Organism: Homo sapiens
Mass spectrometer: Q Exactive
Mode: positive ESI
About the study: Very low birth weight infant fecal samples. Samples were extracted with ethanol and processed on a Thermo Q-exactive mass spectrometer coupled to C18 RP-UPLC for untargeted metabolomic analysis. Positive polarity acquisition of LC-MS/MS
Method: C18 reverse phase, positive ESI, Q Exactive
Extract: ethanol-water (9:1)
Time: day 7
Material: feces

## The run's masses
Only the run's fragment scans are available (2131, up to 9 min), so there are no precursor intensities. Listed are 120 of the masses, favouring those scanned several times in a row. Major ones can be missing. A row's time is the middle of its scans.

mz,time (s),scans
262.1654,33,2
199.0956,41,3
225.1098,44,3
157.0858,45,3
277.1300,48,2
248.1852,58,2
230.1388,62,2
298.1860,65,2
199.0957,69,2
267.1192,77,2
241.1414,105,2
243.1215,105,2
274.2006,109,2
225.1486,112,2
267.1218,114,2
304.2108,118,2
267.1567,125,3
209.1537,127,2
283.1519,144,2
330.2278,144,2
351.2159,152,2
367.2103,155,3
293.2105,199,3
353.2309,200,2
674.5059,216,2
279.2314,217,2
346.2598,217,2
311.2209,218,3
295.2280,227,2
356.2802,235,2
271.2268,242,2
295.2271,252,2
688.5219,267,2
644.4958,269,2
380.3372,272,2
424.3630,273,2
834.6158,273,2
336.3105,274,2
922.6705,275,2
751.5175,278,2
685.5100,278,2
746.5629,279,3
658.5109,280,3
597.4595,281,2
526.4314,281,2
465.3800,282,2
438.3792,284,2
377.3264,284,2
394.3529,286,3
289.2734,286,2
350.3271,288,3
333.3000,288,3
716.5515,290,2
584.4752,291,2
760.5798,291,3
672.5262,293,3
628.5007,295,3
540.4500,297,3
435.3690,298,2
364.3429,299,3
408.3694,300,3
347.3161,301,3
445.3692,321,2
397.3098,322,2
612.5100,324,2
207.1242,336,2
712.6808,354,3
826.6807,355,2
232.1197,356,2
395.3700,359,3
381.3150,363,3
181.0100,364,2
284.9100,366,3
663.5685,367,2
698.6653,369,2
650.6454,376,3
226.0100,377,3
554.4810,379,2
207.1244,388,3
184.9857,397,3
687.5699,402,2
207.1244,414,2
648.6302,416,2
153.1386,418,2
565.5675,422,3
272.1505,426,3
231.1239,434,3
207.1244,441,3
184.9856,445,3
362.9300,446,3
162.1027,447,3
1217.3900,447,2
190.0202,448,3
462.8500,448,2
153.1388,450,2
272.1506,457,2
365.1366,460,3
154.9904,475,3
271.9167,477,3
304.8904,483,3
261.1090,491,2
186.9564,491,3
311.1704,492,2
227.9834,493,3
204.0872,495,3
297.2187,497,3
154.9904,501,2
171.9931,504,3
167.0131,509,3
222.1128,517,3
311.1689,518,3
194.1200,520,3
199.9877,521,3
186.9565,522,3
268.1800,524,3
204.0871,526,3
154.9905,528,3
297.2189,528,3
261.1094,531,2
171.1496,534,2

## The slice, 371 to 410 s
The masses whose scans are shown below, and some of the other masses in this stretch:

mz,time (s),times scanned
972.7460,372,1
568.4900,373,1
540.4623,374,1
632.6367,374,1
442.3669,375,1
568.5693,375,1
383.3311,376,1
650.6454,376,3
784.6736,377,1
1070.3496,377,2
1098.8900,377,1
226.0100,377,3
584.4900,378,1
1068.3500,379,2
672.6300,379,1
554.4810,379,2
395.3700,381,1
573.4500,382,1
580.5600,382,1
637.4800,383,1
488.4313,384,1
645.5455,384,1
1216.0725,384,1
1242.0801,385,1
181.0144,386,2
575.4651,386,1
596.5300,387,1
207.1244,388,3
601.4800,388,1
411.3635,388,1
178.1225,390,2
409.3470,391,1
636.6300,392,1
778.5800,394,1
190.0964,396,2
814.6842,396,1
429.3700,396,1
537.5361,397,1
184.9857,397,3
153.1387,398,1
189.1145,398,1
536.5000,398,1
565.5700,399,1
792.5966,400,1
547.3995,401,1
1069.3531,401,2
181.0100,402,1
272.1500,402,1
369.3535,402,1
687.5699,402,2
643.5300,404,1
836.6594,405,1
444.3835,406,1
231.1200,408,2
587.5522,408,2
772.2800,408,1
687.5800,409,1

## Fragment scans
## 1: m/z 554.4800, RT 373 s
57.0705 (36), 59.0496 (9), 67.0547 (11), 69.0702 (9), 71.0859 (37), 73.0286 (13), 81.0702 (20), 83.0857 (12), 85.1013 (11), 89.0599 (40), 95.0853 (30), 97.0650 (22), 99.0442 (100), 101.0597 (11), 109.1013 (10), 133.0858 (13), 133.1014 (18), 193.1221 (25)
By mass alone: 133.1014 C10H13+, 109.1013 C8H13+, 99.0442 C5H7O2+, 97.0650 C6H9O+, 95.0853 C7H11+, 89.0599 C4H9O2+, 85.1013 C6H13+, 83.0857 C6H11+, 81.0702 C6H9+, 73.0286 C3H5O2+, 71.0859 C5H11+, 69.0702 C5H9+, 67.0547 C5H7+, 59.0496 C3H7O+, 57.0705 C4H9+. Possible markers: 89.0599 (polyethylene glycol unit).

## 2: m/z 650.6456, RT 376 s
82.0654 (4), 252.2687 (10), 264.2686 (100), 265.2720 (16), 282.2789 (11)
Fragments are those of a ceramide. Mass fits Cer 18:1;O2/24:0, C42H83NO3, as [M+H]+.
Fragment ions: 82.0654 C5H8N+; 252.2687 C17H34N+; 264.2686 C18H34N+; 282.2789 C18H36NO+

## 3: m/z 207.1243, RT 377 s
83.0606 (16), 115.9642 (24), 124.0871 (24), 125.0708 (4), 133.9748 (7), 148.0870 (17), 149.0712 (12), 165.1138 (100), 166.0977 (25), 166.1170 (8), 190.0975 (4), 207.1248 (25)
Composition C10H15N4O+; not identified further.
Fragment ions: 83.0606 C4H7N2+; 124.0871 C6H10N3+; 125.0708 C6H9N2O+; 148.0870 C8H10N3+; 149.0712 C8H9N2O+; 165.1138 C8H13N4+; 166.0977 C8H12N3O+; 190.0975 C10H12N3O+; 207.1248 precursor

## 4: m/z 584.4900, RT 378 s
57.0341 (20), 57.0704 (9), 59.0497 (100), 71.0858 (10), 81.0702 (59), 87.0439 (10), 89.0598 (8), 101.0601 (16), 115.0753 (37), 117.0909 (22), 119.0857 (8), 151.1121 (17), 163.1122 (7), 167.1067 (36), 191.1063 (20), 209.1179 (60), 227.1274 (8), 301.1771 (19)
Ranked ion formulas (unconfirmed): C34H66NO6+ 0.82. The first would be C34H62O6 as [M+NH4]+. Under C34H66NO6+: fragment formulas: 227.1274 C12H19O4+, 209.1179 C12H17O3+, 191.1063 C12H15O2+, 167.1067 C10H15O2+, 163.1122 C11H15O+, 151.1121 C10H15O+, 119.0857 C9H11+, 117.0909 C6H13O2+, 115.0753 C6H11O2+, 101.0601 C5H9O2+, 87.0439 C4H7O2+, 81.0702 C6H9+, 71.0858 C5H11+, 59.0497 C3H7O+, 57.0704 C4H9+, 57.0341 C3H5O+.

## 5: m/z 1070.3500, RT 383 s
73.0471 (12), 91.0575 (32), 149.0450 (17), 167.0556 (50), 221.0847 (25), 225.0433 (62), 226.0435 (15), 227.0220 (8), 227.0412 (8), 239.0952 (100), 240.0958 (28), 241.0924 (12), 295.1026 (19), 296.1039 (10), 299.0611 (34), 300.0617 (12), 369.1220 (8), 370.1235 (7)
Reads as siloxane background ion.

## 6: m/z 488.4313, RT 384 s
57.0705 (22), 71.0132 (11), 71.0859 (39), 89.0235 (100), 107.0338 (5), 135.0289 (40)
Ion C28H58NO5+, likely [M+NH4]+ of C28H54O5; structure open.
Fragment ions: 57.0705 C4H9+; 71.0132 C3H3O2+; 71.0859 C5H11+; 89.0235 C3H5O3+; 107.0338 C3H7O4+; 135.0289 C4H7O5+

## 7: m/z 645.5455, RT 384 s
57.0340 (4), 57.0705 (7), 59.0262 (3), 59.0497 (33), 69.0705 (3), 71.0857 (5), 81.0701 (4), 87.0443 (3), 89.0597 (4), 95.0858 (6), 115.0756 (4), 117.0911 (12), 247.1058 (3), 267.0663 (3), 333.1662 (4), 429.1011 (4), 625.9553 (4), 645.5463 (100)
Ranked ion formulas (unconfirmed): C41H73O5+ 0.83. The first would be C41H72O5 as [M+H]+. Under C41H73O5+: fragment formulas: 117.0911 C6H13O2+, 115.0756 C6H11O2+, 95.0858 C7H11+, 87.0443 C4H7O2+, 81.0701 C6H9+, 71.0857 C5H11+, 69.0705 C5H9+, 59.0497 C3H7O+, 57.0705 C4H9+, 57.0340 C3H5O+.

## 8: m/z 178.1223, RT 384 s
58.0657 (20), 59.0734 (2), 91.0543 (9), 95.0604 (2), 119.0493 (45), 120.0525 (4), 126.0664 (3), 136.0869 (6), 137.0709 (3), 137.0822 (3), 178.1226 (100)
Composition C11H16NO+; not identified further.
Possible structures for C11H16NO [M]+ (probability): (2-formylphenyl)methyl-trimethylazanium, C[N+](C)(C)Cc1ccccc1C=O (0.08); (3-formylphenyl)methyl-trimethylazanium, C[N+](C)(C)Cc1cccc(C=O)c1 (0.05); other (0.87)
Fragment ions: 58.0657 C3H8N+; 91.0543 C7H7+; 119.0493 C8H7O+; 178.1226 precursor

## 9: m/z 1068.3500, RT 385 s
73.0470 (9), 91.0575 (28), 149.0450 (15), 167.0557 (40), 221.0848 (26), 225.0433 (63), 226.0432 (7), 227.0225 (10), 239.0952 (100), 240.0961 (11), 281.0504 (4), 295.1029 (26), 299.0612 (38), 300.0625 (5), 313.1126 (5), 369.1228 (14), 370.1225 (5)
Reads as siloxane background ion.

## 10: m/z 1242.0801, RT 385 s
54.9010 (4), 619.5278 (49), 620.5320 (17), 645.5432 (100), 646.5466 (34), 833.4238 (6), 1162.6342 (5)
Tentative composition C78H145O10+. This ion alone may not settle the call. Much of the strong signal is not assigned to this ion.

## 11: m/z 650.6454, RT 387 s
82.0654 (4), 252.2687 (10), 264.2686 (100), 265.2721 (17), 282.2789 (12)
Fragments are those of a ceramide. Mass fits Cer 18:1;O2/24:0, C42H83NO3, as [M+H]+.
Fragment ions: 82.0654 C5H8N+; 252.2687 C17H34N+; 264.2686 C18H34N+; 282.2789 C18H36NO+

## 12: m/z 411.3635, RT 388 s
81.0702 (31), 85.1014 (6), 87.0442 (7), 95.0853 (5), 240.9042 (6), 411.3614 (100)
Composition C29H47O+; not identified further. This scan alone may not settle the call.
Possible structures for C29H46O [M+H]+ (probability): Stigmasta-4,6-dien-3-one, CCC(CCC(C)C1CCC2C3C=CC4=CC(=O)CCC4(C)C3CCC12C)C(C)C (0.25); Stigmasta-3,5-dien-7-one, CCC(CCC(C)C1CCC2C3C(=O)C=C4C=CCCC4(C)C3CCC12C)C(C)C (0.07); 2,4-Methylene cholesterol, C=C1CC2(C)C(=CCC3C2CCC2(C)C(C(C)CCCC(C)C)CCC32)C(=C)C1O (0.03); other (0.65)
Fragment ions: 81.0702 C6H9+; 85.1014 C6H13+; 95.0853 C7H11+; 411.3614 precursor

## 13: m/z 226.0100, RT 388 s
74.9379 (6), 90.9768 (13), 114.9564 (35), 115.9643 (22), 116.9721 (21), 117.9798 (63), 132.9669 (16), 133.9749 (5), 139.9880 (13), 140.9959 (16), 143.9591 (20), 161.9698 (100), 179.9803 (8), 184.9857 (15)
Reads as inorganic or metal-containing ion.

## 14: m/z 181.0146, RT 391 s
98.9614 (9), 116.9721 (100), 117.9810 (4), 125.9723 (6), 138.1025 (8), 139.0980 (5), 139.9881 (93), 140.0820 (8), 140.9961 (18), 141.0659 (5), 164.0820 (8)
Likely nickel adduct ion: NiC6H9N3+.

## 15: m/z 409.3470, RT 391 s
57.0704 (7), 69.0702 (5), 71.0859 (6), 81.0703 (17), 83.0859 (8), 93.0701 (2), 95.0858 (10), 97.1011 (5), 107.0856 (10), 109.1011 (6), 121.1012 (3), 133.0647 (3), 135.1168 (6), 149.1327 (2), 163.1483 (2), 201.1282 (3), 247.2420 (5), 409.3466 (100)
Composition C29H45O+; not identified further. Likely class: Steroids and steroid derivatives.
Possible structures (probability): CCC(C=CC(C)C1CCC2C3CC(=O)C4=CC=CCC4(C)C3CCC12C)C(C)C as [M+H]+ (0.09); CCC(C=CC(C)C1CCC2C3C(=O)C=C4C=CCCC4(C)C3CCC12C)C(C)C as [M+H]+ (0.06); CCC(C=CC(C)C1CCC2C3C=CC4(OO)CC(O)CCC4(C)C3CCC12C)C(C)C as [M+H-2H2O]+ (0.04); other (0.81)
Fragment ions: 57.0704 C4H9+; 69.0702 C5H9+; 71.0859 C5H11+; 81.0703 C6H9+; 83.0859 C6H11+; 93.0701 C7H9+; 95.0858 C7H11+; 97.1011 C7H13+; 107.0856 C8H11+; 109.1011 C8H13+; 121.1012 C9H13+; 133.0647 C9H9O+; 135.1168 C10H15+; 149.1327 C11H17+; 163.1483 C12H19+; 201.1282 C14H17O+; 247.2420 C18H31+; 409.3466 precursor

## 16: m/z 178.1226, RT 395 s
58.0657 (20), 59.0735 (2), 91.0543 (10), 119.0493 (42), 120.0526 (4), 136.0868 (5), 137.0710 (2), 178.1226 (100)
Composition C11H16NO+; not identified further.
Possible structures for C11H16NO [M]+ (probability): (2-formylphenyl)methyl-trimethylazanium, C[N+](C)(C)Cc1ccccc1C=O (0.08); (3-formylphenyl)methyl-trimethylazanium, C[N+](C)(C)Cc1cccc(C=O)c1 (0.05); other (0.87)
Fragment ions: 58.0657 C3H8N+; 91.0543 C7H7+; 119.0493 C8H7O+; 178.1226 precursor

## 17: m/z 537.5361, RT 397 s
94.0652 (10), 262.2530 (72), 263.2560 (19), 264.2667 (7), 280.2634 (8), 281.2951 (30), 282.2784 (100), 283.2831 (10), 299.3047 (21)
Ion C34H69N2O2+, likely [M+H]+ of C34H68N2O2; structure open.
Possible structures for C34H68N2O2 [M+H]+ (probability): N-[2-(hexadecanoylamino)ethyl]hexadecanamide, CCCCCCCCCCCCCCCC(=O)NCCNC(=O)CCCCCCCCCCCCCCC (0.45); 2-hexyl-N-[2-(2-hexyldecanoylamino)ethyl]decanamide, CCCCCCCCC(CCCCCC)C(=O)NCCNC(=O)C(CCCCCC)CCCCCCCC (0.04); other (0.51)
Fragment ions: 94.0652 C6H8N+; 262.2530 C18H32N+; 280.2634 C18H34NO+; 281.2951 C18H37N2+; 282.2784 C18H36NO+; 299.3047 C18H39N2O+

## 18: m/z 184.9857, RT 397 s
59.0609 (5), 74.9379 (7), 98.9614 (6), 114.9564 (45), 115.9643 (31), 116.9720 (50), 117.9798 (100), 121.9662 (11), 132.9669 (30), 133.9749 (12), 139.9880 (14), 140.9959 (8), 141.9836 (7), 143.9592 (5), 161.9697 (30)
Reads as inorganic or metal-containing ion.

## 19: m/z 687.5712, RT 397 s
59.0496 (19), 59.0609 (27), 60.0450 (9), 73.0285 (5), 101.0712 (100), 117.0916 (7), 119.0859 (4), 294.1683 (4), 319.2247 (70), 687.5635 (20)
By mass alone: 117.0916 C6H13O2+, 101.0712 C4H9N2O+, 73.0285 C3H5O2+, 60.0450 C2H6NO+, 59.0609 C2H7N2+, 59.0496 C3H7O+.

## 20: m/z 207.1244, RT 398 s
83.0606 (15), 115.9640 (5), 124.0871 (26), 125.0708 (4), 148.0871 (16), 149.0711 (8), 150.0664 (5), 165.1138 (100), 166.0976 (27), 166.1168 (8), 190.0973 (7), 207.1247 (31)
Composition C10H15N4O+; not identified further.
Fragment ions: 83.0606 C4H7N2+; 124.0871 C6H10N3+; 125.0708 C6H9N2O+; 148.0871 C8H10N3+; 149.0711 C8H9N2O+; 150.0664 C7H8N3O+; 165.1138 C8H13N4+; 166.0976 C8H12N3O+; 190.0973 C10H12N3O+; 207.1247 precursor

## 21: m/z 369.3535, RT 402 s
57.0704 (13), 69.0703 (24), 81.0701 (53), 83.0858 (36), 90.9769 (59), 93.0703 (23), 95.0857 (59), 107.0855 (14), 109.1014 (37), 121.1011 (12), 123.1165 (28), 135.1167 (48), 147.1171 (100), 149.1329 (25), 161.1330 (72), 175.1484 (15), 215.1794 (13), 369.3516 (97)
Composition C27H45+; not identified further. Likely class: Steroids and steroid derivatives.
Fragment ions: 57.0704 C4H9+; 69.0703 C5H9+; 81.0701 C6H9+; 83.0858 C6H11+; 93.0703 C7H9+; 95.0857 C7H11+; 107.0855 C8H11+; 109.1014 C8H13+; 121.1011 C9H13+; 123.1165 C9H15+; 135.1167 C10H15+; 147.1171 C11H15+; 149.1329 C11H17+; 161.1330 C12H17+; 175.1484 C13H19+; 215.1794 C16H23+; 369.3516 precursor

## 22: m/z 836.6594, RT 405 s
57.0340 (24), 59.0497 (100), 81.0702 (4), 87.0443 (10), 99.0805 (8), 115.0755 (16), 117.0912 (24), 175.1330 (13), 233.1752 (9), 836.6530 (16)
Probably HexCer 41:1;O3, C47H91NO9, as [M+Na]+. This ion alone may not settle the call.
Fragment ions: 57.0340 C3H5O+; 59.0497 C3H7O+; 81.0702 C6H9+; 87.0443 C4H7O2+; 99.0805 C6H11O+; 115.0755 C6H11O2+; 117.0912 C6H13O2+; 175.1330 C9H19O3+; 233.1752 C12H25O4+; 836.6530 precursor

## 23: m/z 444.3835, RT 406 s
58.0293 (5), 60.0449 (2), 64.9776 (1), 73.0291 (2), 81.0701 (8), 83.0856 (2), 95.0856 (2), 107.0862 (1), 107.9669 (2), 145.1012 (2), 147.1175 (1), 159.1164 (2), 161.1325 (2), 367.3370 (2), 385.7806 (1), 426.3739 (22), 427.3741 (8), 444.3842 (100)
Composition C29H50NO2+; not identified further.
Fragment ions: 58.0293 C2H4NO+; 60.0449 C2H6NO+; 73.0291 C3H5O2+; 81.0701 C6H9+; 83.0856 C6H11+; 95.0856 C7H11+; 107.0862 C8H11+; 145.1012 C11H13+; 147.1175 C11H15+; 159.1164 C12H15+; 161.1325 C12H17+; 367.3370 C27H43+; 426.3739 C29H48NO+; 444.3842 precursor

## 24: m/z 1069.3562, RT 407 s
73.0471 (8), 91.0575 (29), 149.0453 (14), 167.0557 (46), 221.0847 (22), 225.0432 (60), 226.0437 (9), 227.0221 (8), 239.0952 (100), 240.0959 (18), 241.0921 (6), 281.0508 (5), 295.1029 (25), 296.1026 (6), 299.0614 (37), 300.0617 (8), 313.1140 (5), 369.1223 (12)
Reads as siloxane background ion.

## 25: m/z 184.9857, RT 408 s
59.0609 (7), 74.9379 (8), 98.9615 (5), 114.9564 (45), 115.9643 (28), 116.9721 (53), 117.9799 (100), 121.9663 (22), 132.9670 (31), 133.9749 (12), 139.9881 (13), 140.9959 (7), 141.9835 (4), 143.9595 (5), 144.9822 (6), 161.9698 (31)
Reads as inorganic or metal-containing ion.

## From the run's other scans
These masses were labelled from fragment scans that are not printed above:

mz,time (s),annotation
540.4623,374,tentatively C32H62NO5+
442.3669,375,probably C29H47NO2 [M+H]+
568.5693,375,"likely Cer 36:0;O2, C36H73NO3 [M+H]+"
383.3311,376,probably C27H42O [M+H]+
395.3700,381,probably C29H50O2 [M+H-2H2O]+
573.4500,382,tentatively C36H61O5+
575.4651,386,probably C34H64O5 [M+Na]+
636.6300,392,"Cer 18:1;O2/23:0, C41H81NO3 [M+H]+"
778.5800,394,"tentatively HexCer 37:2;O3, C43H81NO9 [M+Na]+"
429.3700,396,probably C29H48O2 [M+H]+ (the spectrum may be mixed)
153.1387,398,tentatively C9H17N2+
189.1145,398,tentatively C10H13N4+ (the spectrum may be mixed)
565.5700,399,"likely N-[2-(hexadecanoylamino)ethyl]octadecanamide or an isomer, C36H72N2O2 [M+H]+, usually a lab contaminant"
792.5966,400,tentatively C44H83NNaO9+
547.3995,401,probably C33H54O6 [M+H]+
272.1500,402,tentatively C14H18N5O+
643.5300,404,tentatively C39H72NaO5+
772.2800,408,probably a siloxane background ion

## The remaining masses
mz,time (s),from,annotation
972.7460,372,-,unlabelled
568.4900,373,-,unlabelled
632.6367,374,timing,probably [M+H-H2O]+ of the molecule that gives 650.6454 (Cer 18:1;O2/24:0)
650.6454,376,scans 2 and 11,"Cer 18:1;O2/24:0, C42H83NO3 [M+H]+"
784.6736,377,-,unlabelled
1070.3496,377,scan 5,probably a siloxane background ion
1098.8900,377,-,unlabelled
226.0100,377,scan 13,probably an inorganic or metal-containing ion
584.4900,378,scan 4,unlabelled
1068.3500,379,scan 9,probably a siloxane background ion
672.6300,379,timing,probably [M+Na]+ of the molecule that gives 650.6454 (Cer 18:1;O2/24:0)
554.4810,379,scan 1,unlabelled
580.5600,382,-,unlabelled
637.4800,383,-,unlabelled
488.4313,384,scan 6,probably C28H54O5 [M+NH4]+
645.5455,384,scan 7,unlabelled
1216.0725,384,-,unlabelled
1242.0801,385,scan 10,tentatively C78H145O10+ (the spectrum may be mixed)
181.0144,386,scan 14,probably a nickel adduct ion
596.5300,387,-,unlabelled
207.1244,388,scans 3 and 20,C10H15N4O+
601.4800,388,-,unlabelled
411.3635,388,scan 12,probably C29H47O+
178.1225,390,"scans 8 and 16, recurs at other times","C11H16NO+ (perhaps background, or a peak's tail)"
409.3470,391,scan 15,C29H45O+
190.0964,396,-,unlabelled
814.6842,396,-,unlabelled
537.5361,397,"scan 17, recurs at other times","probably C34H68N2O2 [M+H]+ (perhaps background, or a peak's tail)"
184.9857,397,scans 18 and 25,probably an inorganic or metal-containing ion
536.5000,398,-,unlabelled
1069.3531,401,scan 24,probably a siloxane background ion
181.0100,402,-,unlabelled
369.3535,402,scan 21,C27H45+
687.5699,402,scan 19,unlabelled
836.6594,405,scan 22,"likely HexCer 41:1;O3, C47H91NO9 [M+Na]+"
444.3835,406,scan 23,C29H50NO2+
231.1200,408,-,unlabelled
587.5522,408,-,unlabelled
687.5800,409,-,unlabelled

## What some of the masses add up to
- At 376 s, 3 masses probably come from one molecule, Cer 18:1;O2/24:0 (C42H83NO3): 650.6454 [M+H]+, 672.6300 [M+Na]+ and 632.6367 [M+H-H2O]+.